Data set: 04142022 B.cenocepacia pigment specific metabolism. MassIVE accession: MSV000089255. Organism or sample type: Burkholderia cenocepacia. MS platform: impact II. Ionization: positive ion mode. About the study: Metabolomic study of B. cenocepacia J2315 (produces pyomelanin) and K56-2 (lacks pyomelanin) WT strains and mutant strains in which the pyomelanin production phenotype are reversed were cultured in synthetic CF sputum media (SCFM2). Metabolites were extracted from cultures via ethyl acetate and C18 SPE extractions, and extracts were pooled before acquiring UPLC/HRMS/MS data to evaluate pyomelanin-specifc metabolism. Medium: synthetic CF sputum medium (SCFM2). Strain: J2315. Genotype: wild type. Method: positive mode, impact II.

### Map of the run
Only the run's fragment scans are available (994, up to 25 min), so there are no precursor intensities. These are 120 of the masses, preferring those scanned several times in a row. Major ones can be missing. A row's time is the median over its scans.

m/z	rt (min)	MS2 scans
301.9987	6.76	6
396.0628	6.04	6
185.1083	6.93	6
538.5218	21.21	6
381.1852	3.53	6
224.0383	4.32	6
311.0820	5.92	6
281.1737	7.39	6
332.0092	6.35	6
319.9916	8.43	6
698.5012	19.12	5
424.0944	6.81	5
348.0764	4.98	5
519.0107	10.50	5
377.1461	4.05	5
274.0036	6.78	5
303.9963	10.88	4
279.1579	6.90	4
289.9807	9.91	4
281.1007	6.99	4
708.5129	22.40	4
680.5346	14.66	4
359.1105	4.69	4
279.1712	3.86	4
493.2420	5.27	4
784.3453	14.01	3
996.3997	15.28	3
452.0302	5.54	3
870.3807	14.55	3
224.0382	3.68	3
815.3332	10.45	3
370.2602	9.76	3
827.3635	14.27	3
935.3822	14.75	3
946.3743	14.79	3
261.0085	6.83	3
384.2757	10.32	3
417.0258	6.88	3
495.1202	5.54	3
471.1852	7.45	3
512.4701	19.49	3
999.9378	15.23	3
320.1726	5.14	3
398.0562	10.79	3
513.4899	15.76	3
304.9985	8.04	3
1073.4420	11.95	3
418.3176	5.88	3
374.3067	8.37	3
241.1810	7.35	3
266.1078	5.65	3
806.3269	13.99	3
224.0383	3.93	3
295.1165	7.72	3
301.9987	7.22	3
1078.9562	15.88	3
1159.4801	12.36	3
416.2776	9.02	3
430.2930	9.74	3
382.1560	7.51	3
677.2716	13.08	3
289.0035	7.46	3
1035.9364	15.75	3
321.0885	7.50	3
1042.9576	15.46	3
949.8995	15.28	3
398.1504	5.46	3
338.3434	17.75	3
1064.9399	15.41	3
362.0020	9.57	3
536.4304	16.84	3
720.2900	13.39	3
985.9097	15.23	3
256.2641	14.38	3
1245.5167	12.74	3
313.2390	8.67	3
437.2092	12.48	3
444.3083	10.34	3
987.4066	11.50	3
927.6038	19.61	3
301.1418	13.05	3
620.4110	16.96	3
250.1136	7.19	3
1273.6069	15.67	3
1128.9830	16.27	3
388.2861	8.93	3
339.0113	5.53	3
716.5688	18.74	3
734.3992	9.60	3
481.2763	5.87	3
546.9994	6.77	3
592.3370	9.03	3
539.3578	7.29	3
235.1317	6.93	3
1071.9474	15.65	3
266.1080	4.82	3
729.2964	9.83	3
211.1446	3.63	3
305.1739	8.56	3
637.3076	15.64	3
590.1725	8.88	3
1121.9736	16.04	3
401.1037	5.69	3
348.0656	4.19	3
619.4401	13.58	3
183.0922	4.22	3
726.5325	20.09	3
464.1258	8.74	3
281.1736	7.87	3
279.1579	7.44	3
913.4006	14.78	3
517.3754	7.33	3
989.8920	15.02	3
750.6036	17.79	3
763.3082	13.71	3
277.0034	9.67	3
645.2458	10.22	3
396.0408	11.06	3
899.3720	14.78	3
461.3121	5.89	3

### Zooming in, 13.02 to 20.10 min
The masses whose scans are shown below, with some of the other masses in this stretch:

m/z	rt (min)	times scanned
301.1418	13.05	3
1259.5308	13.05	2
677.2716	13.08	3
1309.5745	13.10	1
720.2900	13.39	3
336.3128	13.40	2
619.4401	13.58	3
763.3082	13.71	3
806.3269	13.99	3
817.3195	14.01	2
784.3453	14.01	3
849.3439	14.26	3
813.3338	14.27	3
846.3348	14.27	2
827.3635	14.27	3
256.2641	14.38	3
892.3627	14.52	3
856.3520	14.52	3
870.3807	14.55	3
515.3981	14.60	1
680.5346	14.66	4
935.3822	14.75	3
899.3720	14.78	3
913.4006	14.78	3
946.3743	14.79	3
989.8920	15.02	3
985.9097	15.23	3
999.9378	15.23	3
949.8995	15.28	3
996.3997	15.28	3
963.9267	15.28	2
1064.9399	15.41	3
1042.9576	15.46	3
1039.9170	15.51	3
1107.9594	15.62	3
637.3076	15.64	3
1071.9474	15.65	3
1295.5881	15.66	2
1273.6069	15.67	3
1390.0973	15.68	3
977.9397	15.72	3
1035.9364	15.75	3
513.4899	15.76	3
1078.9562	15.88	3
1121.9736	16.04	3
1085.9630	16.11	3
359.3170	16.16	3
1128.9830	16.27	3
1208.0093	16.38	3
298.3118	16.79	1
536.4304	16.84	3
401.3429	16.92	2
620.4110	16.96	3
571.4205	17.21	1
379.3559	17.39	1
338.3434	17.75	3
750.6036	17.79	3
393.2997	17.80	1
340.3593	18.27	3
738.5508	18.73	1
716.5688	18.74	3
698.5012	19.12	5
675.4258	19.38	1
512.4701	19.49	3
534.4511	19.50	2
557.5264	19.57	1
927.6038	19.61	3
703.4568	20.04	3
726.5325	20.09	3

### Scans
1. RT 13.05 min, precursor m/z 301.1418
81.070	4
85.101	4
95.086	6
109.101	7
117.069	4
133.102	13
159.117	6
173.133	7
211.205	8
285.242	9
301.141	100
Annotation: Ion formula probably C16H22NaO4+. A better scan would help confirm this. Confidence 0.80.
Fragment ions: 301.141 precursor; 173.133 C13H17+; 159.117 C12H15+; 133.102 C10H13+; 117.069 C9H9+; 109.101 C8H13+; 95.086 C7H11+; 85.101 C6H13+; 81.070 C6H9+
Ranked candidates for C16H22O4 [M+Na]+: Dibutyl phthalate, CCCCOC(=O)c1ccccc1C(=O)OCCCC 0.13; none of these 0.87

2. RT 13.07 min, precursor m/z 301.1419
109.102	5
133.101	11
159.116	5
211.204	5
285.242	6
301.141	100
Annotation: Ion formula C16H22NaO4+; adduct and structure open. Confidence 0.94.
Fragment ions: 301.141 precursor; 159.116 C12H15+; 133.101 C10H13+; 109.102 C8H13+

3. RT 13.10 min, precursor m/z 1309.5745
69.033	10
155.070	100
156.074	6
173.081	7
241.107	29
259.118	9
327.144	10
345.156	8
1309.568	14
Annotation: Ion formula probably C60H93O31+. Confidence 0.62.
Fragment ions: 1309.568 precursor; 345.156 C16H25O8+; 327.144 C16H23O7+; 259.118 C12H19O6+; 241.107 C12H17O5+; 173.081 C8H13O4+; 155.070 C8H11O3+; 69.033 C4H5O+
Ranked candidates for C60H92O31 [M+H]+: CC(O)CC(=O)OC(C)CC(=O)OC(C)CC(=O)OC(C)CC(=O)OC(C)CC(=O)OC(C)CC(=O)OC(C)CC(=O)OC(C)CC(=O)OC(C)CC(=O)OC(C)CC(=O)OC(C)CC(=O)OC(C)CC(=O)OC(C)CC(=O)OC(C)CC(=O)OC(C)CC(=O)O (in silico) 0.18; none of these 0.82

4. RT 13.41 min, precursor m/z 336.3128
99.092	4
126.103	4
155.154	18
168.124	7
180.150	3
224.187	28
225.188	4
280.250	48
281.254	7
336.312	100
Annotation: [M+H]+ of C19H37N5; best candidate, uncertain: 2-N,2-N,4-N,4-N-tetrabutyl-1,3,5-triazine-2,4-diamine, CCCCN(CCCC)c1ncnc(N(CCCC)CCCC)n1. Confidence 0.60.
Fragment ions: 336.312 precursor; 280.250 C15H30N5+; 224.187 C11H22N5+; 180.150 C10H18N3+; 168.124 C7H14N5+; 155.154 C9H19N2+; 126.103 C6H12N3+; 99.092 C5H11N2+
Ranked candidates for C19H37N5 [M+H]+: 2-N,2-N,4-N,4-N-tetrabutyl-1,3,5-triazine-2,4-diamine, CCCCN(CCCC)c1ncnc(N(CCCC)CCCC)n1 0.60; CC(C)CN(CC(C)C)c1ncnc(N(CC(C)C)CC(C)C)n1 (in silico) 0.03; none of these 0.37

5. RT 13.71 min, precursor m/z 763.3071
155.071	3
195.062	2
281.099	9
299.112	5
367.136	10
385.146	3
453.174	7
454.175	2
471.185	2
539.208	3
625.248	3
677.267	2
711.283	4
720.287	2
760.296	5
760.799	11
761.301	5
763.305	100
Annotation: Fragments with one fitting formula: 155.071 C8H11O3+. Formula: undetermined. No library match.

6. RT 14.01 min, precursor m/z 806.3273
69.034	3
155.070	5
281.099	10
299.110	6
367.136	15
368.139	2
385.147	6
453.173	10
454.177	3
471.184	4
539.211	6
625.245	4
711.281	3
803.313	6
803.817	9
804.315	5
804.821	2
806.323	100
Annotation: Formula: undetermined. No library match.

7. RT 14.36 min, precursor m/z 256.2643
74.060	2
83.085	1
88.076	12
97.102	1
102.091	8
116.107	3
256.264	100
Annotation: Level 3: C16H33NO | [M+H]+ | Palmitamide or isomer | CCCCCCCCCCCCCCCC(N)=O In shorthand, FA 16:0 amide. The spectrum does not place double bonds or branches. Compound class: Fatty Acyls.
Fragment ions: 256.264 precursor; 116.107 C6H14NO+; 102.091 C5H12NO+; 97.102 C7H13+; 88.076 C4H10NO+; 83.085 C6H11+; 74.060 C3H8NO+

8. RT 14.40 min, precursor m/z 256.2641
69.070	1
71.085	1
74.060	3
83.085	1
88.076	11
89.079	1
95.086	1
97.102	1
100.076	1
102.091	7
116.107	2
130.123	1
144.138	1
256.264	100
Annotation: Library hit: Palmitamide; C16H33NO; [M+H]+; CCCCCCCCCCCCCCCC(N)=O. In shorthand, FA 16:0 amide. The spectrum does not place double bonds or branches. Class: Lipids and lipid-like molecules / Fatty Acyls.
Fragment ions: 256.264 precursor; 144.138 C8H18NO+; 130.123 C7H16NO+; 116.107 C6H14NO+; 102.091 C5H12NO+; 100.076 C5H10NO+; 97.102 C7H13+; 88.076 C4H10NO+; 83.085 C6H11+; 74.060 C3H8NO+; 71.085 C5H11+; 69.070 C5H9+

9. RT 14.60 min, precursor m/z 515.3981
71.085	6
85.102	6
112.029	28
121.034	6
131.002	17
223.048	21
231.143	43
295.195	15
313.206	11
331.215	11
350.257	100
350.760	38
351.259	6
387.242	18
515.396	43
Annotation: Fragments with one fitting formula: 85.102 C6H13+, 71.085 C5H11+. Formula: undetermined. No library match.

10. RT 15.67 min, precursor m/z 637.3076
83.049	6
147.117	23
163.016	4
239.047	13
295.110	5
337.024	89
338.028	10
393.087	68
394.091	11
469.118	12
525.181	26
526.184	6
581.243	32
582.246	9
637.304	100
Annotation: Ion formula probably C33H51O8P2+. Confidence 0.58.
Fragment ions: 637.304 precursor; 581.243 C29H43O8P2+; 525.181 C25H35O8P2+; 469.118 C21H27O8P2+; 393.087 C15H23O8P2+; 337.024 C11H15O8P2+; 295.110 C15H20O4P+; 239.047 C11H12O4P+; 163.016 C5H8O4P+; 147.117 C11H15+; 83.049 C5H7O+

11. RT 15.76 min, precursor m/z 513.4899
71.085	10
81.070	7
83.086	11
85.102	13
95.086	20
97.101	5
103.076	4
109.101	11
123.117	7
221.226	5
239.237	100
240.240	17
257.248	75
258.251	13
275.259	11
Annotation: Ion formula C32H65O4+; adduct and structure open. Confidence 1.00. Likely class: Fatty Acyls.
Fragment ions: 275.259 C16H35O3+; 257.248 C16H33O2+; 239.237 C16H31O+; 221.226 C16H29+; 123.117 C9H15+; 109.101 C8H13+; 103.076 C5H11O2+; 97.101 C7H13+; 95.086 C7H11+; 85.102 C6H13+; 83.086 C6H11+; 81.070 C6H9+; 71.085 C5H11+

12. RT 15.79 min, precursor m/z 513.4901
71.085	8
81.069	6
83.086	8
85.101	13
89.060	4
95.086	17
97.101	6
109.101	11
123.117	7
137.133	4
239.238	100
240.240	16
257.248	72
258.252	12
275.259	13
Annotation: Ion formula C32H65O4+; adduct and structure open. Confidence 1.00. Likely class: Fatty Acyls.
Fragment ions: 275.259 C16H35O3+; 257.248 C16H33O2+; 239.238 C16H31O+; 137.133 C10H17+; 123.117 C9H15+; 109.101 C8H13+; 97.101 C7H13+; 95.086 C7H11+; 85.101 C6H13+; 83.086 C6H11+; 81.069 C6H9+; 71.085 C5H11+

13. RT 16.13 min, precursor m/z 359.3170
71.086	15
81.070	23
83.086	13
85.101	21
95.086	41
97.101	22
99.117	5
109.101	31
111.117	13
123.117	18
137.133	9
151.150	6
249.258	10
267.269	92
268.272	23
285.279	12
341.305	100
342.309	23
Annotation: Level 3: C21H42O4 | [M+H]+ | MG 18:0 or isomer. The spectrum gives chain length, not branching or attachment site. Compound class: monoacylglycerol.
Fragment ions: 341.305 C21H41O3+; 285.279 C18H37O2+; 267.269 C18H35O+; 249.258 C18H33+; 137.133 C10H17+; 123.117 C9H15+; 111.117 C8H15+; 109.101 C8H13+; 99.117 C7H15+; 97.101 C7H13+; 95.086 C7H11+; 85.101 C6H13+; 83.086 C6H11+; 81.070 C6H9+; 71.086 C5H11+

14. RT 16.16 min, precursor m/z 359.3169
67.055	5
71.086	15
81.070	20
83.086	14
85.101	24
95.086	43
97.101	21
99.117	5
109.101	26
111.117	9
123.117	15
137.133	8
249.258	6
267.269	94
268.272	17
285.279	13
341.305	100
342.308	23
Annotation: C21H42O4, [M+H]+: MG 18:0 or an isomer (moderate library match). Compound class: monoacylglycerol.
Fragment ions: 341.305 C21H41O3+; 285.279 C18H37O2+; 267.269 C18H35O+; 249.258 C18H33+; 137.133 C10H17+; 123.117 C9H15+; 111.117 C8H15+; 109.101 C8H13+; 99.117 C7H15+; 97.101 C7H13+; 95.086 C7H11+; 85.101 C6H13+; 83.086 C6H11+; 81.070 C6H9+; 71.086 C5H11+; 67.055 C5H7+

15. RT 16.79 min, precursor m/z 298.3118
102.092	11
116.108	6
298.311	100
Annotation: Ion C19H40NO+, likely [M+H]+ of C19H39NO; structure open. Confidence 0.94. Likely class: Fatty Acyls.
Fragment ions: 298.311 precursor; 116.108 C6H14NO+; 102.092 C5H12NO+

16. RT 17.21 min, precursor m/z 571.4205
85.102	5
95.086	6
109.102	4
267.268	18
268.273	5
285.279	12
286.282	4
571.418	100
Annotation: Fragments with one fitting formula: 109.102 C8H13+, 95.086 C7H11+, 85.102 C6H13+. Formula candidates: C32H59O8+ 0.22. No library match.

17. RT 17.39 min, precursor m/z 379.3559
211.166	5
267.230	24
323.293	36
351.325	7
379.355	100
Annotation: Ion C21H43N6+, likely [M+H]+ of C21H42N6; structure open. Confidence 0.86.
Fragment ions: 379.355 precursor; 351.325 C19H39N6+; 323.293 C17H35N6+; 267.230 C13H27N6+; 211.166 C9H19N6+
Ranked candidates for C21H42N6 [M+H]+: CCCCN(CC)c1nc(N(CC)CC)nc(N(CCCC)CCCC)n1 (in silico) 0.17; CCCCN(CCCC)c1nc(N(CC)CC)nc(N(CCC)CCC)n1 0.07; none of these 0.76

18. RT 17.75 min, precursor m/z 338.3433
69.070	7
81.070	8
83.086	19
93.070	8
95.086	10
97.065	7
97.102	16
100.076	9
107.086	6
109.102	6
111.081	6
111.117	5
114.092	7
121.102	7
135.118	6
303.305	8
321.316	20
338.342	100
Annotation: Ion C22H44NO+, likely [M+H]+ of C22H43NO; structure open. Confidence 0.96. Likely class: Fatty Acyls.
Fragment ions: 338.342 precursor; 321.316 C22H41O+; 303.305 C22H39+; 135.118 C10H15+; 121.102 C9H13+; 114.092 C6H12NO+; 111.117 C8H15+; 111.081 C7H11O+; 109.102 C8H13+; 107.086 C8H11+; 100.076 C5H10NO+; 97.102 C7H13+; 97.065 C6H9O+; 95.086 C7H11+; 93.070 C7H9+; 83.086 C6H11+; 81.070 C6H9+; 69.070 C5H9+

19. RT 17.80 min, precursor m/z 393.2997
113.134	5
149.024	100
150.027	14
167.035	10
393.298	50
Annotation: Ion C22H42NaO4+, likely [M+Na]+ of C22H42O4; structure open.

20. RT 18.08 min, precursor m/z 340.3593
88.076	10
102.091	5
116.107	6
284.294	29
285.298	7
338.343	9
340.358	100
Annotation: Ion C22H46NO+, likely [M+H]+ of C22H45NO; structure open. Confidence 0.98. Likely class: Fatty Acyls.
Fragment ions: 340.358 precursor; 284.294 C18H38NO+; 116.107 C6H14NO+; 102.091 C5H12NO+; 88.076 C4H10NO+
Ranked candidates for C22H45NO [M+H]+: N-butyloctadecanamide, CCCCCCCCCCCCCCCCCC(=O)NCCCC 0.23; none of these 0.77

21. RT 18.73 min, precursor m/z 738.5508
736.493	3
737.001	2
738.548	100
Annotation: Ion formula C40H77NNaO9+; adduct and structure open. This ion alone may not settle the call.

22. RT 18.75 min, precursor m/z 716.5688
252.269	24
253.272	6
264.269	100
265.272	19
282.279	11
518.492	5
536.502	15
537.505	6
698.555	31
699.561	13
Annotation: [M+H]+ of C40H77NO9. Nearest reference: HexCer 34:1;O3; the fit is partial. Belongs to hexosylceramide.
Fragment ions: 536.502 C34H66NO3+; 518.492 C34H64NO2+; 282.279 C18H36NO+; 264.269 C18H34N+; 252.269 C17H34N+

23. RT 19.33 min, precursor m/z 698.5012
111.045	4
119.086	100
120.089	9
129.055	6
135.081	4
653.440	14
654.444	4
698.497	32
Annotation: Precursor loses C2H7N to 653.440. Fragments with one fitting formula: 119.086 C9H11+. Formula: undetermined. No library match.

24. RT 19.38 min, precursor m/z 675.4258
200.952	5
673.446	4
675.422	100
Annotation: Ion formula probably C40H60NaO7+. This ion alone may not settle the call.

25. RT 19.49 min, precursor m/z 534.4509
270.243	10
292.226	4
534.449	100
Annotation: Ion C31H61NNaO4+, likely [M+Na]+ of C31H61NO4; structure open. This ion alone may not settle the call. Confidence 0.77.
Fragment ions: 534.449 precursor; 270.243 C16H32NO2+

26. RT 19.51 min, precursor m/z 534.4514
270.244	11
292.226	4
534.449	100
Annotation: Ion C31H61NNaO4+, likely [M+Na]+ of C31H61NO4; structure open. This ion alone may not settle the call. Confidence 0.77.
Fragment ions: 534.449 precursor; 270.244 C16H32NO2+

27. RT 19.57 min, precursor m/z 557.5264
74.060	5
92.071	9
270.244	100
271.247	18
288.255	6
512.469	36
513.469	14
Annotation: Ion formula probably C33H69N2O4+. Confidence 0.73.
Fragment ions: 512.469 C31H62NO4+; 288.255 C16H34NO3+; 270.244 C16H32NO2+; 92.071 C3H10NO2+; 74.060 C3H8NO+

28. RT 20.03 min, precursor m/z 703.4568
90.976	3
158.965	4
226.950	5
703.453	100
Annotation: Ion formula probably C42H64NaO7+. This ion alone may not settle the call.

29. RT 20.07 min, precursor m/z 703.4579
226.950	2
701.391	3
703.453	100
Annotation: Ion formula probably C42H64NaO7+. This ion alone may not settle the call.

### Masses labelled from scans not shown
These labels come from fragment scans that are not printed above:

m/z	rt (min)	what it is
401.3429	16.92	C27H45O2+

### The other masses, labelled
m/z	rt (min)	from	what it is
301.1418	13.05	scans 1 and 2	tentatively C16H22NaO4+
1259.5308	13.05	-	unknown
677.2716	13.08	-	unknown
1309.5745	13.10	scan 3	tentatively C60H93O31+
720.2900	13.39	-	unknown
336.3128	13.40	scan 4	tentatively 2-N,2-N,4-N,4-N-tetrabutyl-1,3,5-triazine-2,4-diamine, C19H37N5 [M+H]+, usually a lab contaminant
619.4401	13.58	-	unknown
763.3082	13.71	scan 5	unknown
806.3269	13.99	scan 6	unknown
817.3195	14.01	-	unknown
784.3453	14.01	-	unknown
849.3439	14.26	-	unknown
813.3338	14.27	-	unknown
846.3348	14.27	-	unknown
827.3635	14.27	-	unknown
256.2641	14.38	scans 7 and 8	putatively Palmitamide or an isomer, C16H33NO [M+H]+, usually a lab contaminant
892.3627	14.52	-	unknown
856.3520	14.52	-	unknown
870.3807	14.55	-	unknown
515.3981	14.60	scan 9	unknown
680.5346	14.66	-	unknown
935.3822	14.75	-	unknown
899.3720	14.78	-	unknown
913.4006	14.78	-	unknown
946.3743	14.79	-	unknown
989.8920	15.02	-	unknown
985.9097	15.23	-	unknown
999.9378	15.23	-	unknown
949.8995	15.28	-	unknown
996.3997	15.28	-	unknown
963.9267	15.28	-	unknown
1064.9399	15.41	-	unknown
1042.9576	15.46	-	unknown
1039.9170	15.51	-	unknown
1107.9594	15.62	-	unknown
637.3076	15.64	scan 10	tentatively C33H51O8P2+
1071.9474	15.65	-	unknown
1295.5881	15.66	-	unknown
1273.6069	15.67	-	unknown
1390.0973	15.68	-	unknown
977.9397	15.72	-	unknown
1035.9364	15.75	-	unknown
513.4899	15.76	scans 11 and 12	C32H65O4+
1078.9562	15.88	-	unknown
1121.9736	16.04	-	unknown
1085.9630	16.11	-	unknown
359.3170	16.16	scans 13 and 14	tentatively MG 18:0 or an isomer, C21H42O4 [M+H]+
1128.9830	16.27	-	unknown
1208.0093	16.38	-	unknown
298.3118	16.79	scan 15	probably C19H39NO [M+H]+
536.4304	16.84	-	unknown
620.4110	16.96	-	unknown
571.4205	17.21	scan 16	unknown
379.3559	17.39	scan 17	probably C21H42N6 [M+H]+
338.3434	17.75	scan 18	probably C22H43NO [M+H]+
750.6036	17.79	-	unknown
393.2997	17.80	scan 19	probably C22H42O4 [M+Na]+
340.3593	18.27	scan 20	probably C22H45NO [M+H]+
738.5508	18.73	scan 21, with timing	probably [M+Na]+ of the molecule that gives 716.5688 (tentatively HexCer 34:1;O3 or an isomer)
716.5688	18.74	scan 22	tentatively HexCer 34:1;O3 or an isomer, C40H77NO9 [M+H]+
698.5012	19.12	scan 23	unknown
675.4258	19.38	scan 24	tentatively C40H60NaO7+
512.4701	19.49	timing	probably [M+H]+ of the molecule that gives 534.4511 (C31H61NO4)
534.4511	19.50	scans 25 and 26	probably C31H61NO4 [M+Na]+
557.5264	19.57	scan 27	tentatively C33H69N2O4+
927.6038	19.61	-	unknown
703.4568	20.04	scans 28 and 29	tentatively C42H64NaO7+
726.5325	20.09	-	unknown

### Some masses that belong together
- At 18.74 min, 2 masses probably come from one molecule, tentatively HexCer 34:1;O3 or an isomer (C40H77NO9): 716.5688 [M+H]+ and 738.5508 [M+Na]+.
- At 19.50 min, 2 masses probably come from one molecule, C31H61NO4: 534.4511 [M+Na]+ and 512.4701 [M+H]+.